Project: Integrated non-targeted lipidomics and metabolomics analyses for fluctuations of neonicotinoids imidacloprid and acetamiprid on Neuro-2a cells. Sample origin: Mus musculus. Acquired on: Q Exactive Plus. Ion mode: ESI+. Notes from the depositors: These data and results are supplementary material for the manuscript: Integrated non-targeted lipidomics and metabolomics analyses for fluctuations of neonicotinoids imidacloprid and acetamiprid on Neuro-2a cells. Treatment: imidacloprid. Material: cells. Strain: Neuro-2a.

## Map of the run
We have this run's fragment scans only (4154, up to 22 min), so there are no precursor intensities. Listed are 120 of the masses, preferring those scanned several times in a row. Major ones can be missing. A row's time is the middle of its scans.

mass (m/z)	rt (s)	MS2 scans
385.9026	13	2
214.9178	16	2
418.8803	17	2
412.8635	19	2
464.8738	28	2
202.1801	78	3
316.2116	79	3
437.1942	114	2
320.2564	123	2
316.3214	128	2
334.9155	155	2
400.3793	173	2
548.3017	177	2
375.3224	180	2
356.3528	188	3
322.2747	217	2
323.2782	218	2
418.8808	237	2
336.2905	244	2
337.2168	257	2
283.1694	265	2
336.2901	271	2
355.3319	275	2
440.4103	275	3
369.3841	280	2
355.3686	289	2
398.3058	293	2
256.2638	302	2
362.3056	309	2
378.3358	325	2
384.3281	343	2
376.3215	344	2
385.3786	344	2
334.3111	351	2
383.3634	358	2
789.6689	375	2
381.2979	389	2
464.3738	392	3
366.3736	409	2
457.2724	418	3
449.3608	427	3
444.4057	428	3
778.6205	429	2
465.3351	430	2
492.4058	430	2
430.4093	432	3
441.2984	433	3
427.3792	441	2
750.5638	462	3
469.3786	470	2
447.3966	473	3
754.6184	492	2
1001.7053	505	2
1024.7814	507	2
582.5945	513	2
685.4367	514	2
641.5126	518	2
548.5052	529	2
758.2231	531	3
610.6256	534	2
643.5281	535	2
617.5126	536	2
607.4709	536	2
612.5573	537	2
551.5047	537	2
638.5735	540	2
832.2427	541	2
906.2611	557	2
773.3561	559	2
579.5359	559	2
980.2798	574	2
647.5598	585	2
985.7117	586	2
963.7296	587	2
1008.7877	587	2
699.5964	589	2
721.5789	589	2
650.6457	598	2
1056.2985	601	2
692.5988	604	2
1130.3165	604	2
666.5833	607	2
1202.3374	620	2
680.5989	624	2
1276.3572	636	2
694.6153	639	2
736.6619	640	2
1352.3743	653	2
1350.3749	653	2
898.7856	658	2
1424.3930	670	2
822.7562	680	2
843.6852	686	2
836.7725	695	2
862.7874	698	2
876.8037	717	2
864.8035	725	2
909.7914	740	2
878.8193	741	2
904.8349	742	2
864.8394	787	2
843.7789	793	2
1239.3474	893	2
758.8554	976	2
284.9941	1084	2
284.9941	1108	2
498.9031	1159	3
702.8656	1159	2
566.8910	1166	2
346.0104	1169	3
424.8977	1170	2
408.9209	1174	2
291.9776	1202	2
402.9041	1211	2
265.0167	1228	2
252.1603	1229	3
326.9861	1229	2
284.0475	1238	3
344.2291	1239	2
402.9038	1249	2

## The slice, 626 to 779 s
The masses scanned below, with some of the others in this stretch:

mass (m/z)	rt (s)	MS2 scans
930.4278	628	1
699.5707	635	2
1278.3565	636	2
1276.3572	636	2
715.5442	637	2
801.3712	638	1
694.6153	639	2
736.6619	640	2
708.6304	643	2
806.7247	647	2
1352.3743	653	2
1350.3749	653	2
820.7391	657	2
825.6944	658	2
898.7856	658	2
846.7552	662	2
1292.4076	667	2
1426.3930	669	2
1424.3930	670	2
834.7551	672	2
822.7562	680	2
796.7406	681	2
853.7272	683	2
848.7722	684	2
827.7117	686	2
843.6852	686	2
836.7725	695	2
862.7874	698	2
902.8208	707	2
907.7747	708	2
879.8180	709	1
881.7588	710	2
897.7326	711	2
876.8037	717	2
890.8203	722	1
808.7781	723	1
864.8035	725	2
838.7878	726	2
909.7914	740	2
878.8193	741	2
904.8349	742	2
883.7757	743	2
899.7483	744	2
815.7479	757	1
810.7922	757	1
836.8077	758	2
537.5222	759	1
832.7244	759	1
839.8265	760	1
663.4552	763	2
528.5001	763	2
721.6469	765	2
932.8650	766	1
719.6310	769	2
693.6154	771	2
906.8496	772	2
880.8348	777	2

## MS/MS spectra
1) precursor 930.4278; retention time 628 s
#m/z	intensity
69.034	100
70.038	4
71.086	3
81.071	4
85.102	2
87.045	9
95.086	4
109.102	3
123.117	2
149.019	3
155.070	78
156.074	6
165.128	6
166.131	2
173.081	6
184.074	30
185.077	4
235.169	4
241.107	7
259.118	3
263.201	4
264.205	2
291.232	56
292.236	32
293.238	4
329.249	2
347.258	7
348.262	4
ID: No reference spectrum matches. No confident formula. By mass alone: 87.045 C4H7O2+, 69.034 C4H5O+.

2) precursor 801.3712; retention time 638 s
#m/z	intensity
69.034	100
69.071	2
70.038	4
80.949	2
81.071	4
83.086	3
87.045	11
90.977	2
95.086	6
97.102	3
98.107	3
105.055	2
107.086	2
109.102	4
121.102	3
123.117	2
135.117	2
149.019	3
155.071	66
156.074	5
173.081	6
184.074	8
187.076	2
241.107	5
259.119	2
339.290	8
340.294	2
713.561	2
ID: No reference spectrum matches. No confident formula. By mass alone: 95.086 C7H11+, 87.045 C4H7O2+, 69.034 C4H5O+.

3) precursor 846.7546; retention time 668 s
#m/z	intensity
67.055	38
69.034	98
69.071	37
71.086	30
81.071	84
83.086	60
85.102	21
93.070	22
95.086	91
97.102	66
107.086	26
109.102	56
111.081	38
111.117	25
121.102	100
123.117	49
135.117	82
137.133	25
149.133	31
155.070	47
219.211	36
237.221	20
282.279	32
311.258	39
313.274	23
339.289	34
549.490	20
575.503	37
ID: Lipid: TG 50:3 (C53H96O6, [M+NH4]+).
Peaks: m/z 67.055 C5H7+; m/z 69.034 C4H5O+; m/z 69.071 C5H9+; m/z 71.086 C5H11+; m/z 81.071 C6H9+; m/z 83.086 C6H11+; m/z 85.102 C6H13+; m/z 93.070 C7H9+; m/z 95.086 C7H11+; m/z 97.102 C7H13+; m/z 107.086 C8H11+; m/z 109.102 C8H13+; m/z 111.081 C7H11O+; m/z 111.117 C8H15+; m/z 121.102 C9H13+; m/z 135.117 C10H15+; m/z 137.133 C10H17+; m/z 149.133 C11H17+; m/z 155.070 C8H11O3+; m/z 219.211 C16H27+; m/z 237.221 C16H29O+; m/z 311.258 C19H35O3+; m/z 313.274 C19H37O3+; m/z 339.289 C21H39O3+; m/z 549.490 C35H65O4+

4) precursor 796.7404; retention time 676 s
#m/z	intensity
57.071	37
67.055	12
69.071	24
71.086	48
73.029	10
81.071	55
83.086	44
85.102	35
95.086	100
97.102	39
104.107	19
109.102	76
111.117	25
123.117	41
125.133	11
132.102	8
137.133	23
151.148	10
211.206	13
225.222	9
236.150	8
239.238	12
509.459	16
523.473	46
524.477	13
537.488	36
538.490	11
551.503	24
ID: The ion is C49H98NO6+. Confidence 0.99.
Peaks: m/z 57.071 C4H9+; m/z 67.055 C5H7+; m/z 69.071 C5H9+; m/z 71.086 C5H11+; m/z 73.029 C3H5O2+; m/z 81.071 C6H9+; m/z 83.086 C6H11+; m/z 85.102 C6H13+; m/z 95.086 C7H11+; m/z 97.102 C7H13+; m/z 109.102 C8H13+; m/z 111.117 C8H15+; m/z 125.133 C9H17+; m/z 137.133 C10H17+; m/z 151.148 C11H19+; m/z 211.206 C14H27O+; m/z 225.222 C15H29O+; m/z 236.150 C10H22NO5+; m/z 239.238 C16H31O+; m/z 509.459 C32H61O4+; m/z 523.473 C33H63O4+; m/z 537.488 C34H65O4+; m/z 551.503 C35H67O4+

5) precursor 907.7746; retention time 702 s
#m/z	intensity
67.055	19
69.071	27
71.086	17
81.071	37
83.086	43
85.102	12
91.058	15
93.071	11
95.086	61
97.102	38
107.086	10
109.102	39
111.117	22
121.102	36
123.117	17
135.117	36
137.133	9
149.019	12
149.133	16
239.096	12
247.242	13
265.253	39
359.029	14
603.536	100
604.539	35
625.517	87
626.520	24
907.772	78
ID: Level 3: C57H104O6 | [M+Na]+ | TG 54:3 or isomer.
Peaks: m/z 69.071 C5H9+; m/z 81.071 C6H9+; m/z 83.086 C6H11+; m/z 93.071 C7H9+; m/z 95.086 C7H11+; m/z 97.102 C7H13+; m/z 107.086 C8H11+; m/z 109.102 C8H13+; m/z 111.117 C8H15+; m/z 121.102 C9H13+; m/z 135.117 C10H15+; m/z 137.133 C10H17+; m/z 149.133 C11H17+; m/z 247.242 C18H31+; m/z 625.517 C39H70NaO4+; m/z 907.772 C57H104NaO6+ precursor

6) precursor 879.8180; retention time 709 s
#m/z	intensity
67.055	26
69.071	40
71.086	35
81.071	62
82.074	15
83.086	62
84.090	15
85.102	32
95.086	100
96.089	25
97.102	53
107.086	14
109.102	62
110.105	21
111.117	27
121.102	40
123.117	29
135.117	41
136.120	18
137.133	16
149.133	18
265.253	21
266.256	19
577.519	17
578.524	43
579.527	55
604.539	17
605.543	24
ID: The ion is C54H107N2O6+. Another ion of the same compound would help confirm this. Confidence 0.91.
Peaks: m/z 67.055 C5H7+; m/z 69.071 C5H9+; m/z 71.086 C5H11+; m/z 81.071 C6H9+; m/z 83.086 C6H11+; m/z 85.102 C6H13+; m/z 95.086 C7H11+; m/z 97.102 C7H13+; m/z 107.086 C8H11+; m/z 109.102 C8H13+; m/z 111.117 C8H15+; m/z 121.102 C9H13+; m/z 135.117 C10H15+; m/z 137.133 C10H17+; m/z 149.133 C11H17+; m/z 265.253 C18H33O+; m/z 577.519 C32H69N2O6+; m/z 605.543 C38H71NO4+•

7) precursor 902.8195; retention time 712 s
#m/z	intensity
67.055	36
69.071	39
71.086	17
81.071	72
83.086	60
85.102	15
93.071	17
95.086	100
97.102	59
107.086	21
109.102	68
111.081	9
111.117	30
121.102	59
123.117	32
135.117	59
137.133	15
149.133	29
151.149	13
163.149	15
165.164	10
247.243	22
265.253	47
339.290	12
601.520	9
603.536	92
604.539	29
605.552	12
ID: Appears at about the same time as scan 5, and the two masses fit one molecule, C57H104O6, as [M+Na]+ there and [M+NH4]+ here. Lipid: TG 54:3 (C57H104O6, [M+NH4]+).
Peaks: m/z 67.055 C5H7+; m/z 69.071 C5H9+; m/z 71.086 C5H11+; m/z 81.071 C6H9+; m/z 83.086 C6H11+; m/z 85.102 C6H13+; m/z 93.071 C7H9+; m/z 95.086 C7H11+; m/z 97.102 C7H13+; m/z 107.086 C8H11+; m/z 109.102 C8H13+; m/z 111.081 C7H11O+; m/z 111.117 C8H15+; m/z 121.102 C9H13+; m/z 135.117 C10H15+; m/z 137.133 C10H17+; m/z 149.133 C11H17+; m/z 151.149 C11H19+; m/z 163.149 C12H19+; m/z 165.164 C12H21+; m/z 247.243 C18H31+; m/z 265.253 C18H33O+; m/z 339.290 C21H39O3+; m/z 601.520 C39H69O4+; m/z 603.536 C39H71O4+; m/z 605.552 C39H73O4+

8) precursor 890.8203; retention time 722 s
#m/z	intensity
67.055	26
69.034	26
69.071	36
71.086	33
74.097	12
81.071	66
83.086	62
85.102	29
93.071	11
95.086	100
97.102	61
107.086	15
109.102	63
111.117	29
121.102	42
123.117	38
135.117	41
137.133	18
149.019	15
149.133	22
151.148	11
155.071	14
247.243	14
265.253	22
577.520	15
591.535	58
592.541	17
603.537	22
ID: The ion is C56H108NO6+. Confidence 0.96. Likely class: Glycerolipids.
Peaks: m/z 67.055 C5H7+; m/z 69.034 C4H5O+; m/z 69.071 C5H9+; m/z 71.086 C5H11+; m/z 81.071 C6H9+; m/z 83.086 C6H11+; m/z 85.102 C6H13+; m/z 93.071 C7H9+; m/z 95.086 C7H11+; m/z 97.102 C7H13+; m/z 107.086 C8H11+; m/z 109.102 C8H13+; m/z 111.117 C8H15+; m/z 121.102 C9H13+; m/z 135.117 C10H15+; m/z 137.133 C10H17+; m/z 149.133 C11H17+; m/z 151.148 C11H19+; m/z 155.071 C8H11O3+; m/z 247.243 C18H31+; m/z 265.253 C18H33O+; m/z 577.520 C37H69O4+; m/z 591.535 C38H71O4+; m/z 603.537 C39H71O4+

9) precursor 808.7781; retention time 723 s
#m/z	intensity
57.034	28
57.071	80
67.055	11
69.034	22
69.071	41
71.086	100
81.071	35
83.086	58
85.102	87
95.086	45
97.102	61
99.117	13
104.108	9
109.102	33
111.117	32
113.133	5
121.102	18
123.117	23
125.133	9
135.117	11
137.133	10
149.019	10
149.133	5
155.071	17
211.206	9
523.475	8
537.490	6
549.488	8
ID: C51H102NO5+; most likely C51H98O5 as [M+NH4]+. No structure assigned. Confidence 0.95. Likely class: Glycerolipids.
Peaks: m/z 57.034 C3H5O+; m/z 57.071 C4H9+; m/z 67.055 C5H7+; m/z 69.034 C4H5O+; m/z 69.071 C5H9+; m/z 71.086 C5H11+; m/z 81.071 C6H9+; m/z 83.086 C6H11+; m/z 85.102 C6H13+; m/z 95.086 C7H11+; m/z 97.102 C7H13+; m/z 99.117 C7H15+; m/z 109.102 C8H13+; m/z 111.117 C8H15+; m/z 113.133 C8H17+; m/z 121.102 C9H13+; m/z 125.133 C9H17+; m/z 135.117 C10H15+; m/z 137.133 C10H17+; m/z 149.133 C11H17+; m/z 155.071 C8H11O3+; m/z 211.206 C14H27O+; m/z 523.475 C33H63O4+; m/z 537.490 C34H65O4+

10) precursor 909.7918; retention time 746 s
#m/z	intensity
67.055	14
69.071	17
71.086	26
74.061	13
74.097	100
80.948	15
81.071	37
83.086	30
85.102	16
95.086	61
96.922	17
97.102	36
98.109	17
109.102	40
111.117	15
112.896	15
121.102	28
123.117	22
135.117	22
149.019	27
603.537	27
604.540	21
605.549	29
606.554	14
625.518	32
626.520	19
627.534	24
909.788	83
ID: The ion is C57H106NaO6+. Another ion of the same compound would help confirm this. Confidence 0.98.
Peaks: m/z 67.055 C5H7+; m/z 69.071 C5H9+; m/z 71.086 C5H11+; m/z 81.071 C6H9+; m/z 83.086 C6H11+; m/z 85.102 C6H13+; m/z 95.086 C7H11+; m/z 97.102 C7H13+; m/z 109.102 C8H13+; m/z 111.117 C8H15+; m/z 121.102 C9H13+; m/z 135.117 C10H15+; m/z 605.549 C37H74NaO4+; m/z 625.518 C39H70NaO4+; m/z 627.534 C39H72NaO4+; m/z 909.788 C57H106NaO6+ precursor

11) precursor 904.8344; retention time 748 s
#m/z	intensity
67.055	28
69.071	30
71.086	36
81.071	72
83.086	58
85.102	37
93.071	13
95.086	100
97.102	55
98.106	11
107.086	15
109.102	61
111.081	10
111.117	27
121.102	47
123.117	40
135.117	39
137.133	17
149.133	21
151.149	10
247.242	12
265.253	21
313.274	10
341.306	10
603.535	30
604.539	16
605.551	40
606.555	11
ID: triacylglycerol; TG 54:2; C57H106O6; [M+NH4]+.
Peaks: m/z 67.055 C5H7+; m/z 69.071 C5H9+; m/z 71.086 C5H11+; m/z 81.071 C6H9+; m/z 83.086 C6H11+; m/z 85.102 C6H13+; m/z 93.071 C7H9+; m/z 95.086 C7H11+; m/z 97.102 C7H13+; m/z 107.086 C8H11+; m/z 109.102 C8H13+; m/z 111.081 C7H11O+; m/z 111.117 C8H15+; m/z 121.102 C9H13+; m/z 135.117 C10H15+; m/z 137.133 C10H17+; m/z 149.133 C11H17+; m/z 151.149 C11H19+; m/z 247.242 C18H31+; m/z 265.253 C18H33O+; m/z 313.274 C19H37O3+; m/z 341.306 C21H41O3+; m/z 603.535 C39H71O4+; m/z 605.551 C39H73O4+

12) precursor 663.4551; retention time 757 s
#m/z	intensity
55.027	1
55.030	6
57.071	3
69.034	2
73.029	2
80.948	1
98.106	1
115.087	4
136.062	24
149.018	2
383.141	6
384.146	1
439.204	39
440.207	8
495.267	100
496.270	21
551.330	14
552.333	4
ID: Likely Tris(2,4-di-tert-butylphenyl)phosphate, CC(C)(C)c1ccc(OP(=O)(Oc2ccc(C(C)(C)C)cc2C(C)(C)C)Oc2ccc(C(C)(C)C)cc2C(C)(C)C)c(C(C)(C)C)c1 (C42H63O4P, [M+H]+). Confidence 0.80.
Peaks: m/z 383.141 C22H24O4P+; m/z 439.204 C26H32O4P+; m/z 495.267 C30H40O4P+; m/z 551.330 C34H48O4P+
Chance of each structure for C42H63O4P [M+H]+: 0.80 Tris(2,4-di-tert-butylphenyl)phosphate, CC(C)(C)c1ccc(OP(=O)(Oc2ccc(C(C)(C)C)cc2C(C)(C)C)Oc2ccc(C(C)(C)C)cc2C(C)(C)C)c(C(C)(C)C)c1; 0.20 something else

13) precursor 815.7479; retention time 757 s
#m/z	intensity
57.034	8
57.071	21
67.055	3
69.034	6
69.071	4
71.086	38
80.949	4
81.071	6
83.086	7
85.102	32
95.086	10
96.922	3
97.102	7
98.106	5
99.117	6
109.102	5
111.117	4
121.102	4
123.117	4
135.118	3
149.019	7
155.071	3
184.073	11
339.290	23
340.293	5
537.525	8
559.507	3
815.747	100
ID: Ion formula probably C51H100NaO5+.
Peaks: m/z 57.034 C3H5O+; m/z 57.071 C4H9+; m/z 67.055 C5H7+; m/z 69.034 C4H5O+; m/z 69.071 C5H9+; m/z 71.086 C5H11+; m/z 81.071 C6H9+; m/z 83.086 C6H11+; m/z 85.102 C6H13+; m/z 95.086 C7H11+; m/z 97.102 C7H13+; m/z 99.117 C7H15+; m/z 109.102 C8H13+; m/z 111.117 C8H15+; m/z 121.102 C9H13+; m/z 135.118 C10H15+; m/z 155.071 C8H11O3+; m/z 537.525 C35H69O3+; m/z 559.507 C35H68NaO3+; m/z 815.747 C51H100NaO5+ precursor

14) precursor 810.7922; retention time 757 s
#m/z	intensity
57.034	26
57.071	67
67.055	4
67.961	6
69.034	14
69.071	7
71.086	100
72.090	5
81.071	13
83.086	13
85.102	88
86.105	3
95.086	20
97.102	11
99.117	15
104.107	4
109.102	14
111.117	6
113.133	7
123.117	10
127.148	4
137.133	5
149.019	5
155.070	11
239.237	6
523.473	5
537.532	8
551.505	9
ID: C51H104NO5+; most likely C51H100O5 as [M+NH4]+. No structure assigned. Confidence 0.87.
Peaks: m/z 57.034 C3H5O+; m/z 57.071 C4H9+; m/z 67.055 C5H7+; m/z 69.034 C4H5O+; m/z 69.071 C5H9+; m/z 71.086 C5H11+; m/z 81.071 C6H9+; m/z 83.086 C6H11+; m/z 85.102 C6H13+; m/z 95.086 C7H11+; m/z 97.102 C7H13+; m/z 99.117 C7H15+; m/z 109.102 C8H13+; m/z 111.117 C8H15+; m/z 113.133 C8H17+; m/z 137.133 C10H17+; m/z 155.070 C8H11O3+; m/z 239.237 C16H31O+

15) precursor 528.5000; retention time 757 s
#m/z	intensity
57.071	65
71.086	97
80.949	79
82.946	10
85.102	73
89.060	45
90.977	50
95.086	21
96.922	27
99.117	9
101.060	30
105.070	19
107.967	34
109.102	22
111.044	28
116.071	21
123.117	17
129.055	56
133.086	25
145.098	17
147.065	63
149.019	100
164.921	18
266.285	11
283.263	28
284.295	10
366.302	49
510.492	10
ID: Ion formula probably C32H66NO4+. Another ion of the same compound would help confirm this. Confidence 0.87.
Peaks: m/z 57.071 C4H9+; m/z 71.086 C5H11+; m/z 85.102 C6H13+; m/z 95.086 C7H11+; m/z 99.117 C7H15+; m/z 101.060 C5H9O2+; m/z 105.070 C8H9+; m/z 109.102 C8H13+; m/z 111.044 C6H7O2+; m/z 129.055 C6H9O3+; m/z 147.065 C6H11O4+; m/z 266.285 C18H36N+; m/z 283.263 C18H35O2+; m/z 284.295 C18H38NO+; m/z 510.492 C32H64NO3+ (H2O lost)

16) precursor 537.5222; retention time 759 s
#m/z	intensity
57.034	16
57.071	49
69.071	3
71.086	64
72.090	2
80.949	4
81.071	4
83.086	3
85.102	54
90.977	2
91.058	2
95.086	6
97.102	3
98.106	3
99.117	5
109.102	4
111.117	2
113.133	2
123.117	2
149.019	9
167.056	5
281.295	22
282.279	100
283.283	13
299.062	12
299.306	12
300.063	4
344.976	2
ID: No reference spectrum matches. No confident formula. By mass alone: 95.086 C7H11+, 85.102 C6H13+, 71.086 C5H11+, 57.071 C4H9+, 57.034 C3H5O+.

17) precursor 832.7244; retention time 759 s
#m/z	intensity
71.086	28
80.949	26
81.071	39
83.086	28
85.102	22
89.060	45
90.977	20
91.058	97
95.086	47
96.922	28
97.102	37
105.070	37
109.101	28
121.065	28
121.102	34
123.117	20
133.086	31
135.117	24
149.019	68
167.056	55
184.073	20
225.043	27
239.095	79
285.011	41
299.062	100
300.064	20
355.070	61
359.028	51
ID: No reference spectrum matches. No confident formula. By mass alone: 135.117 C10H15+, 121.102 C9H13+, 109.101 C8H13+, 105.070 C8H9+, 97.102 C7H13+, 95.086 C7H11+, 89.060 C4H9O2+, 85.102 C6H13+, 83.086 C6H11+, 81.071 C6H9+, 71.086 C5H11+.

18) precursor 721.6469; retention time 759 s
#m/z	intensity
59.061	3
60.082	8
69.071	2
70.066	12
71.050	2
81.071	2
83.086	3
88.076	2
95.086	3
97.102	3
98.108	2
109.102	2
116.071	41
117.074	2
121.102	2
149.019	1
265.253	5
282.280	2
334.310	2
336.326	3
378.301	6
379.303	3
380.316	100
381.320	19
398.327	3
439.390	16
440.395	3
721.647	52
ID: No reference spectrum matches. Tentative formulas, best first: C44H85N2O5+ 0.31. By mass alone: 116.071 C5H10NO2+, 70.066 C4H8N+, 60.082 C3H10N+.

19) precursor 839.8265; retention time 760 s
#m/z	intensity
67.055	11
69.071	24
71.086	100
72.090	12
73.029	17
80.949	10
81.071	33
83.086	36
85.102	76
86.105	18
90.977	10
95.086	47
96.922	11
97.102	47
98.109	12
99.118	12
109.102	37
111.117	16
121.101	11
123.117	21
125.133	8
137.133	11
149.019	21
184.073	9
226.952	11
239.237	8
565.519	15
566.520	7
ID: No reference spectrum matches. No confident formula. By mass alone: 137.133 C10H17+, 125.133 C9H17+, 121.101 C9H13+, 111.117 C8H15+, 109.102 C8H13+, 99.118 C7H15+, 97.102 C7H13+, 95.086 C7H11+, 85.102 C6H13+, 83.086 C6H11+, 81.071 C6H9+, 73.029 C3H5O2+, 71.086 C5H11+, 69.071 C5H9+, 67.055 C5H7+.

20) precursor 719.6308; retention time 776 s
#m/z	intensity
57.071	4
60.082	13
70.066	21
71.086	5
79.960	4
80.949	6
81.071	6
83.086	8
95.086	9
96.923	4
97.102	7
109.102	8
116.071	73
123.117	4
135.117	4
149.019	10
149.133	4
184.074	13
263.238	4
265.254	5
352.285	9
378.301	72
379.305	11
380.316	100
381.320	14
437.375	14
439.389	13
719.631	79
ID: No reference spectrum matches. Tentative formulas, best first: C44H83N2O5+ 0.50. By mass alone: 116.071 C5H10NO2+, 109.102 C8H13+, 97.102 C7H13+, 95.086 C7H11+, 83.086 C6H11+, 81.071 C6H9+, 70.066 C4H8N+, 60.082 C3H10N+.

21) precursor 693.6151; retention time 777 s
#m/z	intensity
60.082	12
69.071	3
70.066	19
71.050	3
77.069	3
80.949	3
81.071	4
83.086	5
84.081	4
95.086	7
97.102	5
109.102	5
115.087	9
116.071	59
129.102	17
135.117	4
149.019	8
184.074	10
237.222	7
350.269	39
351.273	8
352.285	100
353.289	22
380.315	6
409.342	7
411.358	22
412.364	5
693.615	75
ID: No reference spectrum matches. No confident formula. By mass alone: 116.071 C5H10NO2+, 115.087 C5H11N2O+, 95.086 C7H11+, 83.086 C6H11+, 70.066 C4H8N+, 60.082 C3H10N+.

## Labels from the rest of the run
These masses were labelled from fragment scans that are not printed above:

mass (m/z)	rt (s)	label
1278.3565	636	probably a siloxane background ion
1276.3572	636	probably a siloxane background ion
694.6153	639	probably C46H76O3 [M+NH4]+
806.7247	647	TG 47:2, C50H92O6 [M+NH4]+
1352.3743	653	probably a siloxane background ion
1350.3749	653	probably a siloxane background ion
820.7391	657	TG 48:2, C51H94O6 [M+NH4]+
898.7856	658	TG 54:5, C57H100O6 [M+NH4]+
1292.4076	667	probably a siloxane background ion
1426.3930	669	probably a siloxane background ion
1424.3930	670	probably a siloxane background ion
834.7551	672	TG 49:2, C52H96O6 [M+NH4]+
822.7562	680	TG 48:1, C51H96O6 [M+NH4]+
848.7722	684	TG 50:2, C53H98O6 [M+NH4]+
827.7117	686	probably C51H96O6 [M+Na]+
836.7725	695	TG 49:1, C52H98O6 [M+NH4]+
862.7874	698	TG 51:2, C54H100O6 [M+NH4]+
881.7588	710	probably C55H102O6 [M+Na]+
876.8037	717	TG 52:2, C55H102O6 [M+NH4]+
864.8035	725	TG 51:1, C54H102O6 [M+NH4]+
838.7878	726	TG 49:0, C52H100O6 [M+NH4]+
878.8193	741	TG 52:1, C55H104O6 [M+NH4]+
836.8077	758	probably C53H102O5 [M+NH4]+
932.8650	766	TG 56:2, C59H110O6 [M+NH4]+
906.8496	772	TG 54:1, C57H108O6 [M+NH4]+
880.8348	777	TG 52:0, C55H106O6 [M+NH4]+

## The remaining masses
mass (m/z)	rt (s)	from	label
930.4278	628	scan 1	unknown
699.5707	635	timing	probably [M+Na]+ of the molecule that gives 694.6153 (C46H76O3)
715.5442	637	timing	probably [M+K]+ of the molecule that gives 694.6153 (C46H76O3)
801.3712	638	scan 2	unknown
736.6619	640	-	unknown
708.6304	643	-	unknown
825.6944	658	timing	probably [M+Na]+ of the molecule that gives 820.7391 (TG 48:2)
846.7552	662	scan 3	TG 50:3, C53H96O6 [M+NH4]+
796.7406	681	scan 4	C49H98NO6+
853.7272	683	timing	probably [M+Na]+ of the molecule that gives 848.7722 (TG 50:2)
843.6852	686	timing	probably [M+K]+ of the molecule that gives 827.7117 (C51H96O6)
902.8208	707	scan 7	TG 54:3, C57H104O6 [M+NH4]+
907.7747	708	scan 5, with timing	probably [M+Na]+ of the molecule that gives 902.8208 (TG 54:3)
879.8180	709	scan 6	probably C54H107N2O6+
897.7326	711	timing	probably [M+K]+ of the molecule that gives 881.7588 (C55H102O6)
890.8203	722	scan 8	C56H108NO6+
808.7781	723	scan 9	probably C51H98O5 [M+NH4]+
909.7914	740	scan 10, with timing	probably [M+Na]+ of the molecule that gives 904.8349 (TG 54:2)
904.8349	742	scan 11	TG 54:2, C57H106O6 [M+NH4]+
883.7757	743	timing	probably [M+Na]+ of the molecule that gives 878.8193 (TG 52:1)
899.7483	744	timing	probably [M+K]+ of the molecule that gives 878.8193 (TG 52:1)
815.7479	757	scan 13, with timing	probably [M+Na]+ of the molecule that gives 810.7922 (C51H100O5)
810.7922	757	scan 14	probably C51H100O5 [M+NH4]+
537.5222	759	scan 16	unknown
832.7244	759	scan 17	unknown
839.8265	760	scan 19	unknown
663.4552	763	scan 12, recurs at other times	likely Tris(2,4-di-tert-butylphenyl)phosphate, C42H63O4P [M+H]+, usually a lab contaminant (perhaps background, or a peak's tail)
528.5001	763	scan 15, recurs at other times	tentatively C32H66NO4+ (perhaps background, or a peak's tail)
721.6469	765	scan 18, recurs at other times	unknown (perhaps background, or a peak's tail)
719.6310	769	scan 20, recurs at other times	unknown (perhaps background, or a peak's tail)
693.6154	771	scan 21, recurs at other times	unknown (perhaps background, or a peak's tail)

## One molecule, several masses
- At 639 s, 3 masses probably come from one molecule, C46H76O3: 694.6153 [M+NH4]+, 699.5707 [M+Na]+ and 715.5442 [M+K]+.
- At 657 s, 2 masses probably come from one molecule, TG 48:2 (C51H94O6): 820.7391 [M+NH4]+ and 825.6944 [M+Na]+.
- At 684 s, 2 masses probably come from one molecule, TG 50:2 (C53H98O6): 848.7722 [M+NH4]+ and 853.7272 [M+Na]+.
- At 686 s, 2 masses probably come from one molecule, C51H96O6: 827.7117 [M+Na]+ and 843.6852 [M+K]+.
- At 707 s, 2 masses probably come from one molecule, TG 54:3 (C57H104O6): 902.8208 [M+NH4]+ and 907.7747 [M+Na]+.
- At 710 s, 2 masses probably come from one molecule, C55H102O6: 881.7588 [M+Na]+ and 897.7326 [M+K]+.
- At 741 s, 3 masses probably come from one molecule, TG 52:1 (C55H104O6): 878.8193 [M+NH4]+, 883.7757 [M+Na]+ and 899.7483 [M+K]+.
- At 742 s, 2 masses probably come from one molecule, TG 54:2 (C57H106O6): 904.8349 [M+NH4]+ and 909.7914 [M+Na]+.
- At 757 s, 2 masses probably come from one molecule, C51H100O5: 810.7922 [M+NH4]+ and 815.7479 [M+Na]+.